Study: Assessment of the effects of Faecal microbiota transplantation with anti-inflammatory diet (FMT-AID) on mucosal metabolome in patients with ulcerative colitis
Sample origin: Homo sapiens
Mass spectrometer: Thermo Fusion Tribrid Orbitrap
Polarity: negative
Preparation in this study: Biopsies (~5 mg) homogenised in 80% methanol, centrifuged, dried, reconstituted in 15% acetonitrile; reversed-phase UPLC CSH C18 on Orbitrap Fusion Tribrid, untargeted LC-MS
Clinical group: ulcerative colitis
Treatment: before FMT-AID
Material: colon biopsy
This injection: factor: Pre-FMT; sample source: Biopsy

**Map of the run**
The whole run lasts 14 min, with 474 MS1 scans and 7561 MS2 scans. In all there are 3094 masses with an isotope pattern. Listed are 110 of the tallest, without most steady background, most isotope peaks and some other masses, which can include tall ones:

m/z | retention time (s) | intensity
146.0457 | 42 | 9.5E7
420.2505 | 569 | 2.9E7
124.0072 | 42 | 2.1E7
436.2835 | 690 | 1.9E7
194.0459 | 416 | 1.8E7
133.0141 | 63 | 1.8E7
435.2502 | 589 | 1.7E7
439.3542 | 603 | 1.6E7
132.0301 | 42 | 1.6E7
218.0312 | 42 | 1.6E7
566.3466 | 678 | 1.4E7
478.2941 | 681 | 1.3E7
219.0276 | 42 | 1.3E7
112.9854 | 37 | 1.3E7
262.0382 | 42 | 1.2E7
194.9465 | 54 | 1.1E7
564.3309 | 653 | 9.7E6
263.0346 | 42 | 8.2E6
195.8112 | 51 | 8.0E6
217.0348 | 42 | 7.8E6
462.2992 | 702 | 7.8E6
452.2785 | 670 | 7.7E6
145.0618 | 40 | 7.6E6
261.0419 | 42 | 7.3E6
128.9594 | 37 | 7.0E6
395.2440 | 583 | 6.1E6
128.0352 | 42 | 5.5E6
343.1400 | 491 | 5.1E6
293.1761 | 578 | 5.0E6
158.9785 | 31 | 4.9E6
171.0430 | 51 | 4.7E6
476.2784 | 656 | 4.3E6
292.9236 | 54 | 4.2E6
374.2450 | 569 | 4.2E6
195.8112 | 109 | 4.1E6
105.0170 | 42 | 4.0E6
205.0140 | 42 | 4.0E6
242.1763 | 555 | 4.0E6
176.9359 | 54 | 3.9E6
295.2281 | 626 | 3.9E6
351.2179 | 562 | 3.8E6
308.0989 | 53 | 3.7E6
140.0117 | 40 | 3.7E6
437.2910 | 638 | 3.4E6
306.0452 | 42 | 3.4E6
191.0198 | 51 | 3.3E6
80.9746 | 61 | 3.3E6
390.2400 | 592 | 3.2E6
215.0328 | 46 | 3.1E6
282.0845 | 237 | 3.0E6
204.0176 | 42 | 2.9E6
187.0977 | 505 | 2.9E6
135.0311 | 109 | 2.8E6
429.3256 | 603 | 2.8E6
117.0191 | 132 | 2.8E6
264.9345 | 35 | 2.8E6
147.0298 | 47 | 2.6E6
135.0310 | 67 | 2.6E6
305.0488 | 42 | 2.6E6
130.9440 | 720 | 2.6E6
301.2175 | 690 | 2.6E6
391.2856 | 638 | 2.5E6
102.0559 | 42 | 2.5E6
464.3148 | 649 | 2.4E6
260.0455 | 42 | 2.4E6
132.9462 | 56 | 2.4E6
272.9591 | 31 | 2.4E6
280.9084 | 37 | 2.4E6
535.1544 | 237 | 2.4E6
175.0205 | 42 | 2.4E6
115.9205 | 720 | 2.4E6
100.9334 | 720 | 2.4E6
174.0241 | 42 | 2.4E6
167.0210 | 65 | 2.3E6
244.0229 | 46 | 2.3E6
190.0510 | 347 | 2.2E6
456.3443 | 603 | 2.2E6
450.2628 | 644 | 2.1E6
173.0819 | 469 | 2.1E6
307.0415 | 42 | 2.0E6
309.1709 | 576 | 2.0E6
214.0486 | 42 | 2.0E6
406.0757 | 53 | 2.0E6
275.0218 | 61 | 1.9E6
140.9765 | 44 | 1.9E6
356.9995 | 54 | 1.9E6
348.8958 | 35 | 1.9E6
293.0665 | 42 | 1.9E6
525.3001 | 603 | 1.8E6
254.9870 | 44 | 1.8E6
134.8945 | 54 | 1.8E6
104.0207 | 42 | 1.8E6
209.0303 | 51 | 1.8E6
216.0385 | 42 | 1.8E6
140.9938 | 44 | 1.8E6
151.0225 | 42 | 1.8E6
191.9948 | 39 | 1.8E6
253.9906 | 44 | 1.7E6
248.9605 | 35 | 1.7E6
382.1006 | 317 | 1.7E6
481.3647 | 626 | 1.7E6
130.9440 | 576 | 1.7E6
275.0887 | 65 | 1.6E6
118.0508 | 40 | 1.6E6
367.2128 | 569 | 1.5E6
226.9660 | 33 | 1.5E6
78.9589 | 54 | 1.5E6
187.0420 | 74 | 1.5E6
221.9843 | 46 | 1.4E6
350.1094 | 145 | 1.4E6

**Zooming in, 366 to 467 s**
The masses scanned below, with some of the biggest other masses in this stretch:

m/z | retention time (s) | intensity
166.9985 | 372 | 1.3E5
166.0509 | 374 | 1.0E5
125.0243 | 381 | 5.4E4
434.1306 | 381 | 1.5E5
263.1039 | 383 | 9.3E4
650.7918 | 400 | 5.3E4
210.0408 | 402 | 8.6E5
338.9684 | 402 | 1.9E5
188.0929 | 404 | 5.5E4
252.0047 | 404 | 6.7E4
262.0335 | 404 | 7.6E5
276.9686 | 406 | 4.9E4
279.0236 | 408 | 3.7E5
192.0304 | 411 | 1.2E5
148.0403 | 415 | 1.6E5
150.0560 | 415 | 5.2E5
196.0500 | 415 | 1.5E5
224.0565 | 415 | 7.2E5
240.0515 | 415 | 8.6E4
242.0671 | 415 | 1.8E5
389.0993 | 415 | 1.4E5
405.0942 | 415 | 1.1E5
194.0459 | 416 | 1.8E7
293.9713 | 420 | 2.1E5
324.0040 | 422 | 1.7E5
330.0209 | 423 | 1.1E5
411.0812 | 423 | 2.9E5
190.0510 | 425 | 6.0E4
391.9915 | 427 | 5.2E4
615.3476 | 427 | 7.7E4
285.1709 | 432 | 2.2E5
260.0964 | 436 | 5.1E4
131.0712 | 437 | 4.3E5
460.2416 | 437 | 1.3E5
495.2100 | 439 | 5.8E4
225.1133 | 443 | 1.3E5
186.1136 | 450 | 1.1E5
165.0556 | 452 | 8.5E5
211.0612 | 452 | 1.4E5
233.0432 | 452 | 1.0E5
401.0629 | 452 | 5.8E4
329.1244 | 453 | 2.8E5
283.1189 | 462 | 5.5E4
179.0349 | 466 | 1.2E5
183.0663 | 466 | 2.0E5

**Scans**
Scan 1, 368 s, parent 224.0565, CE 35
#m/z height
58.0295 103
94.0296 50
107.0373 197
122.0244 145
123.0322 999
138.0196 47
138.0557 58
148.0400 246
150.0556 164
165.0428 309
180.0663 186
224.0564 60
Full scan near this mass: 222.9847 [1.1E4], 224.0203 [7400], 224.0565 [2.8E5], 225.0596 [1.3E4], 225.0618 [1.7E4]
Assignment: Likely formula C10H11NO5 ([M-H]-, ion C10H10NO5-). (p = 1.00). Likely class: Benzene and substituted derivatives.
Structure candidates for C10H11NO5 [M-H]-, most likely first:
- 3-acetamido-4-hydroxy-5-methoxybenzoic acid, COc1cc(C(=O)O)cc(NC(C)=O)c1O (0.14)
- COc1c(O)cc(C(=O)O)cc1NC(C)=O (in silico) (0.07)
- COc1cc(O)c(C(=O)O)cc1NC(C)=O (in silico) (0.03)
- something else (0.76)
Assigned peaks:
- 58.0295: C2H4NO- (loss of C8H6O4)
- 94.0296: C5H4NO- (loss of C5H6O4)
- 107.0373: C6H5NO-•
- 122.0244: C6H4NO2- (loss of C4H6O3)
- 123.0322: C6H5NO2-•
- 138.0196: C6H4NO3- (loss of C4H6O2)
- 138.0557: C7H8NO2- (loss of C3H2O3)
- 148.0400: C8H6NO2- (loss of C2H4O3)
- 150.0556: C8H8NO2- (loss of C2H2O3)
- 165.0428: C8H7NO3-•
- 180.0663: C9H10NO3- (loss of CO2)
- 224.0564: precursor

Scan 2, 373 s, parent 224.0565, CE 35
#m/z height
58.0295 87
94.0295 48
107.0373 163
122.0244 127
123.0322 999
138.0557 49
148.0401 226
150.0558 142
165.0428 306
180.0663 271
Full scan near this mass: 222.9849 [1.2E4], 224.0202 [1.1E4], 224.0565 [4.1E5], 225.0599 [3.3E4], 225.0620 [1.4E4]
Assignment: Likely formula C10H11NO5 ([M-H]-, ion C10H10NO5-). (p = 1.00). Likely class: Benzene and substituted derivatives.
Structure candidates for C10H11NO5 [M-H]-, most likely first:
- 3-acetamido-4-hydroxy-5-methoxybenzoic acid, COc1cc(C(=O)O)cc(NC(C)=O)c1O (0.14)
- COc1c(O)cc(C(=O)O)cc1NC(C)=O (in silico) (0.07)
- COc1cc(O)c(C(=O)O)cc1NC(C)=O (in silico) (0.03)
- something else (0.76)
Assigned peaks:
- 58.0295: C2H4NO- (loss of C8H6O4)
- 94.0295: C5H4NO- (loss of C5H6O4)
- 107.0373: C6H5NO-•
- 122.0244: C6H4NO2- (loss of C4H6O3)
- 123.0322: C6H5NO2-•
- 138.0557: C7H8NO2- (loss of C3H2O3)
- 148.0401: C8H6NO2- (loss of C2H4O3)
- 150.0558: C8H8NO2- (loss of C2H2O3)
- 165.0428: C8H7NO3-•
- 180.0663: C9H10NO3- (loss of CO2)

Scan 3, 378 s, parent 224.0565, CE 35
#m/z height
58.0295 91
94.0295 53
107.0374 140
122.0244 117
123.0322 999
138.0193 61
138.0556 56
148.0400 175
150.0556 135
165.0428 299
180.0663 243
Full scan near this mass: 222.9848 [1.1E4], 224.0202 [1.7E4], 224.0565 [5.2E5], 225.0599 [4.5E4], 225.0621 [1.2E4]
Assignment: Likely formula C10H11NO5 ([M-H]-, ion C10H10NO5-). (p = 1.00).
Structure candidates for C10H11NO5 [M-H]-, most likely first:
- 3-acetamido-4-hydroxy-5-methoxybenzoic acid, COc1cc(C(=O)O)cc(NC(C)=O)c1O (0.14)
- COc1c(O)cc(C(=O)O)cc1NC(C)=O (in silico) (0.07)
- COc1cc(O)c(C(=O)O)cc1NC(C)=O (in silico) (0.03)
- something else (0.76)
Assigned peaks:
- 58.0295: C2H4NO- (loss of C8H6O4)
- 94.0295: C5H4NO- (loss of C5H6O4)
- 107.0374: C6H5NO-•
- 122.0244: C6H4NO2- (loss of C4H6O3)
- 123.0322: C6H5NO2-•
- 138.0193: C6H4NO3- (loss of C4H6O2)
- 138.0556: C7H8NO2- (loss of C3H2O3)
- 148.0400: C8H6NO2- (loss of C2H4O3)
- 150.0556: C8H8NO2- (loss of C2H2O3)
- 165.0428: C8H7NO3-•
- 180.0663: C9H10NO3- (loss of CO2)

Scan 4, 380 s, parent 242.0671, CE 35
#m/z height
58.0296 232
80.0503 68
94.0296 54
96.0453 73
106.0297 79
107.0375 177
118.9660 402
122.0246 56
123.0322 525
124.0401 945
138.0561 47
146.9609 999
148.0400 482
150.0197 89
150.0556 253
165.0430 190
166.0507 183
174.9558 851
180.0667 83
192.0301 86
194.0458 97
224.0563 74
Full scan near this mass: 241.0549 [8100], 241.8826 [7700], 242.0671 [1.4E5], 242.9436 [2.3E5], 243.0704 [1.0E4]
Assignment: Composition C10H12NO6-; not identified further. (p = 0.98).
Assigned peaks:
- 58.0296: C2H4NO- (loss of C8H8O5)
- 80.0503: C5H6N- (loss of C5H6O6)
- 94.0296: C5H4NO- (loss of C5H8O5)
- 96.0453: C5H6NO- (loss of C5H6O5)
- 106.0297: C6H4NO- (loss of C4H8O5)
- 107.0375: C6H5NO-•
- 122.0246: C6H4NO2- (loss of C4H8O4)
- 123.0322: C6H5NO2-•
- 124.0401: C6H6NO2- (loss of C4H6O4)
- 138.0561: C7H8NO2- (loss of C3H4O4)
- 148.0400: C8H6NO2- (loss of C2H6O4)
- 150.0197: C7H4NO3- (loss of C3H8O3)
- 150.0556: C8H8NO2- (loss of C2H4O4)
- 165.0430: C8H7NO3-•
- 166.0507: C8H8NO3- (loss of C2H4O3)
- 180.0667: C9H10NO3- (loss of CH2O3)
- 192.0301: C9H6NO4-
- 194.0458: C9H8NO4- (loss of CH4O2)
- 224.0563: C10H10NO5- (loss of H2O)

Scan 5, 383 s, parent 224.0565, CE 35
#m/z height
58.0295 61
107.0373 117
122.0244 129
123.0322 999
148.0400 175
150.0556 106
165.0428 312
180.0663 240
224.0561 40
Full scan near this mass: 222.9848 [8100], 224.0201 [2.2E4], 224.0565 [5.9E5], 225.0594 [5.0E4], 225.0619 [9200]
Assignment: Likely formula C10H11NO5 ([M-H]-, ion C10H10NO5-). (p = 1.00). Likely class: Benzene and substituted derivatives.
Structure candidates for C10H11NO5 [M-H]-, most likely first:
- 3-acetamido-4-hydroxy-5-methoxybenzoic acid, COc1cc(C(=O)O)cc(NC(C)=O)c1O (0.14)
- COc1c(O)cc(C(=O)O)cc1NC(C)=O (in silico) (0.07)
- COc1cc(O)c(C(=O)O)cc1NC(C)=O (in silico) (0.03)
- something else (0.76)
Assigned peaks:
- 58.0295: C2H4NO- (loss of C8H6O4)
- 107.0373: C6H5NO-•
- 122.0244: C6H4NO2- (loss of C4H6O3)
- 123.0322: C6H5NO2-•
- 148.0400: C8H6NO2- (loss of C2H4O3)
- 150.0556: C8H8NO2- (loss of C2H2O3)
- 165.0428: C8H7NO3-•
- 180.0663: C9H10NO3- (loss of CO2)
- 224.0561: precursor

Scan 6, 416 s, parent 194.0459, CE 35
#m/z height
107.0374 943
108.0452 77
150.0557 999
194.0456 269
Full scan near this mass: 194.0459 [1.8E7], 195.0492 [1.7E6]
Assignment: Best structure, with high confidence: N-Acetyl Mesalazine, CC(=O)Nc1ccc(O)c(C(=O)O)c1 (C9H9NO4, [M-H]-). (p = 0.96). Likely class: Benzene and substituted derivatives.
Structure candidates for C9H9NO4 [M-H]-, most likely first:
- N-Acetyl Mesalazine, CC(=O)Nc1ccc(O)c(C(=O)O)c1 (0.96)
- something else (0.04)
Assigned peaks:
- 107.0374: C6H5NO-•
- 108.0452: C6H6NO- (loss of C3H2O3)
- 150.0557: C8H8NO2- (loss of CO2)
- 194.0456: precursor

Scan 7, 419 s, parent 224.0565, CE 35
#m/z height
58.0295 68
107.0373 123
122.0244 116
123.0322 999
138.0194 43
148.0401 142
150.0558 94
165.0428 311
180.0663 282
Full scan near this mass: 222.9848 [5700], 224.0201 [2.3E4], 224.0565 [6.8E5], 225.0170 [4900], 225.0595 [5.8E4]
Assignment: Likely formula C10H11NO5 ([M-H]-, ion C10H10NO5-). (p = 1.00). Likely class: Benzene and substituted derivatives.
Structure candidates for C10H11NO5 [M-H]-, most likely first:
- 3-acetamido-4-hydroxy-5-methoxybenzoic acid, COc1cc(C(=O)O)cc(NC(C)=O)c1O (0.14)
- COc1c(O)cc(C(=O)O)cc1NC(C)=O (in silico) (0.07)
- COc1cc(O)c(C(=O)O)cc1NC(C)=O (in silico) (0.03)
- something else (0.76)
Assigned peaks:
- 58.0295: C2H4NO- (loss of C8H6O4)
- 107.0373: C6H5NO-•
- 122.0244: C6H4NO2- (loss of C4H6O3)
- 123.0322: C6H5NO2-•
- 138.0194: C6H4NO3- (loss of C4H6O2)
- 148.0401: C8H6NO2- (loss of C2H4O3)
- 150.0558: C8H8NO2- (loss of C2H2O3)
- 165.0428: C8H7NO3-•
- 180.0663: C9H10NO3- (loss of CO2)

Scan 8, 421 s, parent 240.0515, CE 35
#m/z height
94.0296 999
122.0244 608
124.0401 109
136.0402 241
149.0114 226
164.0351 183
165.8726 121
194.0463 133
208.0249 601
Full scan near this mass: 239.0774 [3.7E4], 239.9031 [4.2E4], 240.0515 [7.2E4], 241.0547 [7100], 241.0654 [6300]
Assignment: Comes out with scan 6, and the two masses fit one molecule, C9H9NO4, as [M-H]- there and [M+HCOO]- here. The ion is then C10H10NO6-.
Assigned peaks:
- 94.0296: C5H4NO- (loss of C5H6O5)
- 122.0244: C6H4NO2- (loss of C4H6O4)
- 124.0401: C6H6NO2- (loss of C4H4O4)
- 136.0402: C7H6NO2- (loss of C3H4O4)
- 164.0351: C8H6NO3- (loss of C2H4O3)
- 194.0463: C9H8NO4- (loss of CH2O2)
- 208.0249: C9H6NO5- (loss of CH4O)

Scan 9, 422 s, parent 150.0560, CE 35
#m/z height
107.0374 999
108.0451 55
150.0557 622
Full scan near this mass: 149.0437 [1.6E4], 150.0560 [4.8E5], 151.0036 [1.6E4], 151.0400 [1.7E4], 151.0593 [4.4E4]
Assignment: Appears at about the same time as scan 6, whose fragments include this mass, so it may be a piece broken off in the ion source. Without that clue: Likely formula C8H9NO2 ([M-H]-, ion C8H8NO2-). (p = 0.97).
Structure candidates for C8H9NO2 [M-H]-, most likely first:
- Acetaminophen, CC(=O)Nc1ccc(O)cc1 (0.48)
- something else (0.52)
Assigned peaks:
- 107.0374: C6H5NO-•
- 108.0451: C6H6NO- (loss of C2H2O)
- 150.0557: precursor

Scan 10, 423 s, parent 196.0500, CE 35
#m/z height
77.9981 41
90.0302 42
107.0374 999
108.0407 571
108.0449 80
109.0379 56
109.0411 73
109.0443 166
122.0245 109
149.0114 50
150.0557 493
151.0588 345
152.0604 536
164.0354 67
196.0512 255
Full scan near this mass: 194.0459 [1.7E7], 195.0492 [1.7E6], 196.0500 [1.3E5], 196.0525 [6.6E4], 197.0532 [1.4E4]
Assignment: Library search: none. No formula scored well. Precursor loses CO2 to 152.0604.

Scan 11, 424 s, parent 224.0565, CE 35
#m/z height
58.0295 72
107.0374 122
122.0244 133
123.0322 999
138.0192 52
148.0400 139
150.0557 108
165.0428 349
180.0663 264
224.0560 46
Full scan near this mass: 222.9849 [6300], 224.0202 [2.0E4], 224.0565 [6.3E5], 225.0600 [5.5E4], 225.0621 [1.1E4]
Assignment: Likely formula C10H11NO5 ([M-H]-, ion C10H10NO5-). (p = 1.00). Likely class: Benzene and substituted derivatives.
Structure candidates for C10H11NO5 [M-H]-, most likely first:
- 3-acetamido-4-hydroxy-5-methoxybenzoic acid, COc1cc(C(=O)O)cc(NC(C)=O)c1O (0.14)
- COc1c(O)cc(C(=O)O)cc1NC(C)=O (in silico) (0.07)
- COc1cc(O)c(C(=O)O)cc1NC(C)=O (in silico) (0.03)
- something else (0.76)
Assigned peaks:
- 58.0295: C2H4NO- (loss of C8H6O4)
- 107.0374: C6H5NO-•
- 122.0244: C6H4NO2- (loss of C4H6O3)
- 123.0322: C6H5NO2-•
- 138.0192: C6H4NO3- (loss of C4H6O2)
- 148.0400: C8H6NO2- (loss of C2H4O3)
- 150.0557: C8H8NO2- (loss of C2H2O3)
- 165.0428: C8H7NO3-•
- 180.0663: C9H10NO3- (loss of CO2)
- 224.0560: precursor

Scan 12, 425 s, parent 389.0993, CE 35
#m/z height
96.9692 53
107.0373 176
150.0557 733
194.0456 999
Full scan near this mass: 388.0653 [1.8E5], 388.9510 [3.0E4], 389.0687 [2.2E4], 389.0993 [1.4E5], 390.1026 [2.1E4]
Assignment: Appears at about the same time as scan 6, and together they fit one molecule, C9H9NO4, as [M-H]- there and [2M-H]- here. That would make the ion C18H17N2O8-.
Assigned peaks:
- 107.0373: C6H5NO-•
- 150.0557: C8H8NO2-
- 194.0456: C9H8NO4- (loss of C9H9NO4)

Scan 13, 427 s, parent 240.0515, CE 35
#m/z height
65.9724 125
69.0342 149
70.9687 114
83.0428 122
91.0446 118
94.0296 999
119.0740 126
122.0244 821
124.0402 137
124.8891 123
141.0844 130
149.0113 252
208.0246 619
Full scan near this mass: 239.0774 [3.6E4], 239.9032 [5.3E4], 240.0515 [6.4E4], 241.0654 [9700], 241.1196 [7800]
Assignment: Appears at about the same time as scan 6, and together they fit one molecule, C9H9NO4, as [M-H]- there and [M+HCOO]- here. So this ion is probably C10H10NO6-.
Assigned peaks:
- 69.0342: C4H5O- (loss of C6H5NO5)
- 94.0296: C5H4NO- (loss of C5H6O5)
- 122.0244: C6H4NO2- (loss of C4H6O4)
- 124.0402: C6H6NO2- (loss of C4H4O4)
- 208.0246: C9H6NO5- (loss of CH4O)

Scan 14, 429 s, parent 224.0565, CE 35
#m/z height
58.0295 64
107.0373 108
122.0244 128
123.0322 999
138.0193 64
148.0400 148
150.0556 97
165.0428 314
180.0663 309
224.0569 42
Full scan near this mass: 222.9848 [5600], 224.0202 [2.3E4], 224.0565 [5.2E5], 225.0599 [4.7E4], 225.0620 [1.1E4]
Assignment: Likely formula C10H11NO5 ([M-H]-, ion C10H10NO5-). (p = 1.00). Likely class: Benzene and substituted derivatives.
Structure candidates for C10H11NO5 [M-H]-, most likely first:
- 3-acetamido-4-hydroxy-5-methoxybenzoic acid, COc1cc(C(=O)O)cc(NC(C)=O)c1O (0.14)
- COc1c(O)cc(C(=O)O)cc1NC(C)=O (in silico) (0.07)
- COc1cc(O)c(C(=O)O)cc1NC(C)=O (in silico) (0.03)
- something else (0.76)
Assigned peaks:
- 58.0295: C2H4NO- (loss of C8H6O4)
- 107.0373: C6H5NO-•
- 122.0244: C6H4NO2- (loss of C4H6O3)
- 123.0322: C6H5NO2-•
- 138.0193: C6H4NO3- (loss of C4H6O2)
- 148.0400: C8H6NO2- (loss of C2H4O3)
- 150.0556: C8H8NO2- (loss of C2H2O3)
- 165.0428: C8H7NO3-•
- 180.0663: C9H10NO3- (loss of CO2)
- 224.0569: precursor

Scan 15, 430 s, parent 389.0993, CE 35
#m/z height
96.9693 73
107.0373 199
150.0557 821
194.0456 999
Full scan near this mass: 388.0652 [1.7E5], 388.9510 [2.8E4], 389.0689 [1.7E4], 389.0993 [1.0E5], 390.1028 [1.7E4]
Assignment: This mass peaks at the same time as that of scan 6, and the two masses fit one molecule, C9H9NO4, as [M-H]- there and [2M-H]- here. The ion is then C18H17N2O8-.
Assigned peaks:
- 107.0373: C6H5NO-•
- 150.0557: C8H8NO2-
- 194.0456: C9H8NO4- (loss of C9H9NO4)

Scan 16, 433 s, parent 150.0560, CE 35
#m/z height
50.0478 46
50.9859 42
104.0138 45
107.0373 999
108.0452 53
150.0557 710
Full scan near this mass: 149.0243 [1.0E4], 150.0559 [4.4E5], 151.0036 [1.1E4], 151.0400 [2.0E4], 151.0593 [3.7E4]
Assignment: This mass peaks at the same time as that of scan 6, which has this ion among its fragments, so it may be a piece formed before the scan. Going by this scan only: Composition C8H8NO2-; not identified further. (p = 1.00).
Assigned peaks:
- 107.0373: C6H5NO-•
- 108.0452: C6H6NO- (loss of C2H2O)
- 150.0557: precursor

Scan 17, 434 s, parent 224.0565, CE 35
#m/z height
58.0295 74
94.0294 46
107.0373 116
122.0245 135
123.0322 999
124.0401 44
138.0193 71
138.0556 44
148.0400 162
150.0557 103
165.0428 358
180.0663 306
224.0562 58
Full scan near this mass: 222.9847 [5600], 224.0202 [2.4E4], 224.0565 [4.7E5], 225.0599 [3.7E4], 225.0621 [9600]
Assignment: Likely formula C10H11NO5 ([M-H]-, ion C10H10NO5-). (p = 1.00).
Structure candidates for C10H11NO5 [M-H]-, most likely first:
- 3-acetamido-4-hydroxy-5-methoxybenzoic acid, COc1cc(C(=O)O)cc(NC(C)=O)c1O (0.14)
- COc1c(O)cc(C(=O)O)cc1NC(C)=O (in silico) (0.07)
- COc1cc(O)c(C(=O)O)cc1NC(C)=O (in silico) (0.03)
- something else (0.76)
Assigned peaks:
- 58.0295: C2H4NO- (loss of C8H6O4)
- 94.0294: C5H4NO- (loss of C5H6O4)
- 107.0373: C6H5NO-•
- 122.0245: C6H4NO2- (loss of C4H6O3)
- 123.0322: C6H5NO2-•
- 124.0401: C6H6NO2- (loss of C4H4O3)
- 138.0193: C6H4NO3- (loss of C4H6O2)
- 138.0556: C7H8NO2- (loss of C3H2O3)
- 148.0400: C8H6NO2- (loss of C2H4O3)
- 150.0557: C8H8NO2- (loss of C2H2O3)
- 165.0428: C8H7NO3-•
- 180.0663: C9H10NO3- (loss of CO2)
- 224.0562: precursor

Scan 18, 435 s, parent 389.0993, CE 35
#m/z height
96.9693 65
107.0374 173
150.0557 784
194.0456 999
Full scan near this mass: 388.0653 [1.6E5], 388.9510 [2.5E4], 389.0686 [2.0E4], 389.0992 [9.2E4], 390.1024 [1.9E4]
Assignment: This mass peaks at the same time as that of scan 6, and together they fit one molecule, C9H9NO4, as [M-H]- there and [2M-H]- here. The ion is then C18H17N2O8-.
Assigned peaks:
- 107.0374: C6H5NO-•
- 150.0557: C8H8NO2-
- 194.0456: C9H8NO4- (loss of C9H9NO4)

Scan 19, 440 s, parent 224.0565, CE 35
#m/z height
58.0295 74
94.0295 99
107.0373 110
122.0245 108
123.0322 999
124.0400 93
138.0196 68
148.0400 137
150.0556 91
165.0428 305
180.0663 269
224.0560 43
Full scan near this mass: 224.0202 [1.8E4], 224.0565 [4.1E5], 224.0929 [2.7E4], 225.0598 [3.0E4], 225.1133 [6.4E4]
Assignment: Likely formula C10H11NO5 ([M-H]-, ion C10H10NO5-). (p = 1.00). Likely class: Benzene and substituted derivatives.
Structure candidates for C10H11NO5 [M-H]-, most likely first:
- 3-acetamido-4-hydroxy-5-methoxybenzoic acid, COc1cc(C(=O)O)cc(NC(C)=O)c1O (0.14)
- COc1c(O)cc(C(=O)O)cc1NC(C)=O (in silico) (0.07)
- COc1cc(O)c(C(=O)O)cc1NC(C)=O (in silico) (0.03)
- something else (0.76)
Assigned peaks:
- 58.0295: C2H4NO- (loss of C8H6O4)
- 94.0295: C5H4NO- (loss of C5H6O4)
- 107.0373: C6H5NO-•
- 122.0245: C6H4NO2- (loss of C4H6O3)
- 123.0322: C6H5NO2-•
- 124.0400: C6H6NO2- (loss of C4H4O3)
- 138.0196: C6H4NO3- (loss of C4H6O2)
- 148.0400: C8H6NO2- (loss of C2H4O3)
- 150.0556: C8H8NO2- (loss of C2H2O3)
- 165.0428: C8H7NO3-•
- 180.0663: C9H10NO3- (loss of CO2)
- 224.0560: precursor

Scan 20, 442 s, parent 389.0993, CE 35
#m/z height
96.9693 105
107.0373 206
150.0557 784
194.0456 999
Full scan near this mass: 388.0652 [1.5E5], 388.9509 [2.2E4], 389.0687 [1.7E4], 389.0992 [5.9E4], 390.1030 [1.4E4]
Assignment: This mass peaks at the same time as that of scan 6, and the two masses fit one molecule, C9H9NO4, as [M-H]- there and [2M-H]- here. So this ion is probably C18H17N2O8-.
Assigned peaks:
- 107.0373: C6H5NO-•
- 150.0557: C8H8NO2-
- 194.0456: C9H8NO4- (loss of C9H9NO4)

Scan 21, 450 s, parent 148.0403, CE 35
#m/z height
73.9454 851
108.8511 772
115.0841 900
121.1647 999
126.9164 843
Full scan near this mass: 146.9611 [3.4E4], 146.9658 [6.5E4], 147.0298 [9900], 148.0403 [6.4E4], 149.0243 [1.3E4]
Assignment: This mass peaks at the same time as that of scan 1, whose fragments include this mass, so it may be a piece broken off in the ion source. From this scan alone: Tentative composition C8H6NO2-. Some main peaks are unassigned, so the spectrum may be mixed.

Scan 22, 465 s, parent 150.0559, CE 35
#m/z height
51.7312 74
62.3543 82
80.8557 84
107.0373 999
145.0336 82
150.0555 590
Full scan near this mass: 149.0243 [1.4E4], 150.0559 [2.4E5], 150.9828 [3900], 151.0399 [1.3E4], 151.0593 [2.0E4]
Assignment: This mass peaks at the same time as that of scan 6, which has this ion among its fragments, so it may be a piece broken off in the ion source. Without that clue: Likely formula C8H9NO2 ([M-H]-, ion C8H8NO2-). A better scan would help confirm this. (p = 0.91).
Structure candidates for C8H9NO2 [M-H]-, most likely first:
- Acetaminophen, CC(=O)Nc1ccc(O)cc1 (0.43)
- something else (0.57)
Assigned peaks:
- 107.0373: C6H5NO-•
- 150.0555: precursor

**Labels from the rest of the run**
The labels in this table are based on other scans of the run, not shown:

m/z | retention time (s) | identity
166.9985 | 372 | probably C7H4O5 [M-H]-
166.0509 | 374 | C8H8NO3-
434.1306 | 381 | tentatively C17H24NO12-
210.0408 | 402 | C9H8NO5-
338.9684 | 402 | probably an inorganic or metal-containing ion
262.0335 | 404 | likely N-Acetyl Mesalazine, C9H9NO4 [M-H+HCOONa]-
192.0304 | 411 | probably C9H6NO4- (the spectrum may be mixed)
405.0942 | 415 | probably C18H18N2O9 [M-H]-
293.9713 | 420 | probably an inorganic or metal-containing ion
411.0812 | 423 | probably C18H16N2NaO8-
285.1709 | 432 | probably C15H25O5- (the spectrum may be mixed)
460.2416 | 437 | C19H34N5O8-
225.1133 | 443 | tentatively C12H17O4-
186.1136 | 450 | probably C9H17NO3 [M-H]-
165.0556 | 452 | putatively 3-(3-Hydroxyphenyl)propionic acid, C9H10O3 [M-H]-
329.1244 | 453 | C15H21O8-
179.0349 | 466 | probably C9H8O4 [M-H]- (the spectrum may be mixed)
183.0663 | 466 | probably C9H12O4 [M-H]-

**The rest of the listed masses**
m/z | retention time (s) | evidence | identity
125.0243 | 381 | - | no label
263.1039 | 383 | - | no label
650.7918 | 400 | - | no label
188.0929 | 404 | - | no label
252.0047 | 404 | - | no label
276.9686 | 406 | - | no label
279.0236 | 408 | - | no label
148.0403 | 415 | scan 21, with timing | C8H6NO2-, probably an in-source fragment of the molecule that gives 242.0671 (C10H12NO6-)
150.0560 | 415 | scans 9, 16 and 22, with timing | C8H8NO2-, probably an in-source fragment of the molecule that gives 194.0459 (N-Acetyl Mesalazine)
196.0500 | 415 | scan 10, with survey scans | probably an isotope peak of 194.0459
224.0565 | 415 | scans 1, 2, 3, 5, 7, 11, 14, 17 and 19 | probably C10H11NO5 [M-H]-
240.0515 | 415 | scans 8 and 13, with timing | probably [M+HCOO]- of the molecule that gives 194.0459 (N-Acetyl Mesalazine)
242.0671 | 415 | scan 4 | C10H12NO6-
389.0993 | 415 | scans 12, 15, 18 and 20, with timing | probably [2M-H]- of the molecule that gives 194.0459 (N-Acetyl Mesalazine)
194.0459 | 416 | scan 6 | N-Acetyl Mesalazine, C9H9NO4 [M-H]-
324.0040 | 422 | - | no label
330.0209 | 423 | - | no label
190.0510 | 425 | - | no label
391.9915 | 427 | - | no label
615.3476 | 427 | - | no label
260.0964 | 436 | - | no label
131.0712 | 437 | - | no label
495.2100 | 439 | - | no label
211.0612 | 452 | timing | probably [M+HCOO]- of the molecule that gives 165.0556 (putatively 3-(3-Hydroxyphenyl)propionic acid)
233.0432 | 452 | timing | probably [M-H+HCOONa]- of the molecule that gives 165.0556 (putatively 3-(3-Hydroxyphenyl)propionic acid)
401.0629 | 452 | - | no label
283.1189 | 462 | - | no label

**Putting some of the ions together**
- At 416 s, 4 masses probably come from one molecule, N-Acetyl Mesalazine (C9H9NO4): 194.0459 [M-H]-, 240.0515 [M+HCOO]-, 389.0993 [2M-H]- and 150.0560 fragment.
- At 452 s, 3 masses probably come from one molecule, putatively 3-(3-Hydroxyphenyl)propionic acid (C9H10O3): 165.0556 [M-H]-, 211.0612 [M+HCOO]- and 233.0432 [M-H+HCOONa]-.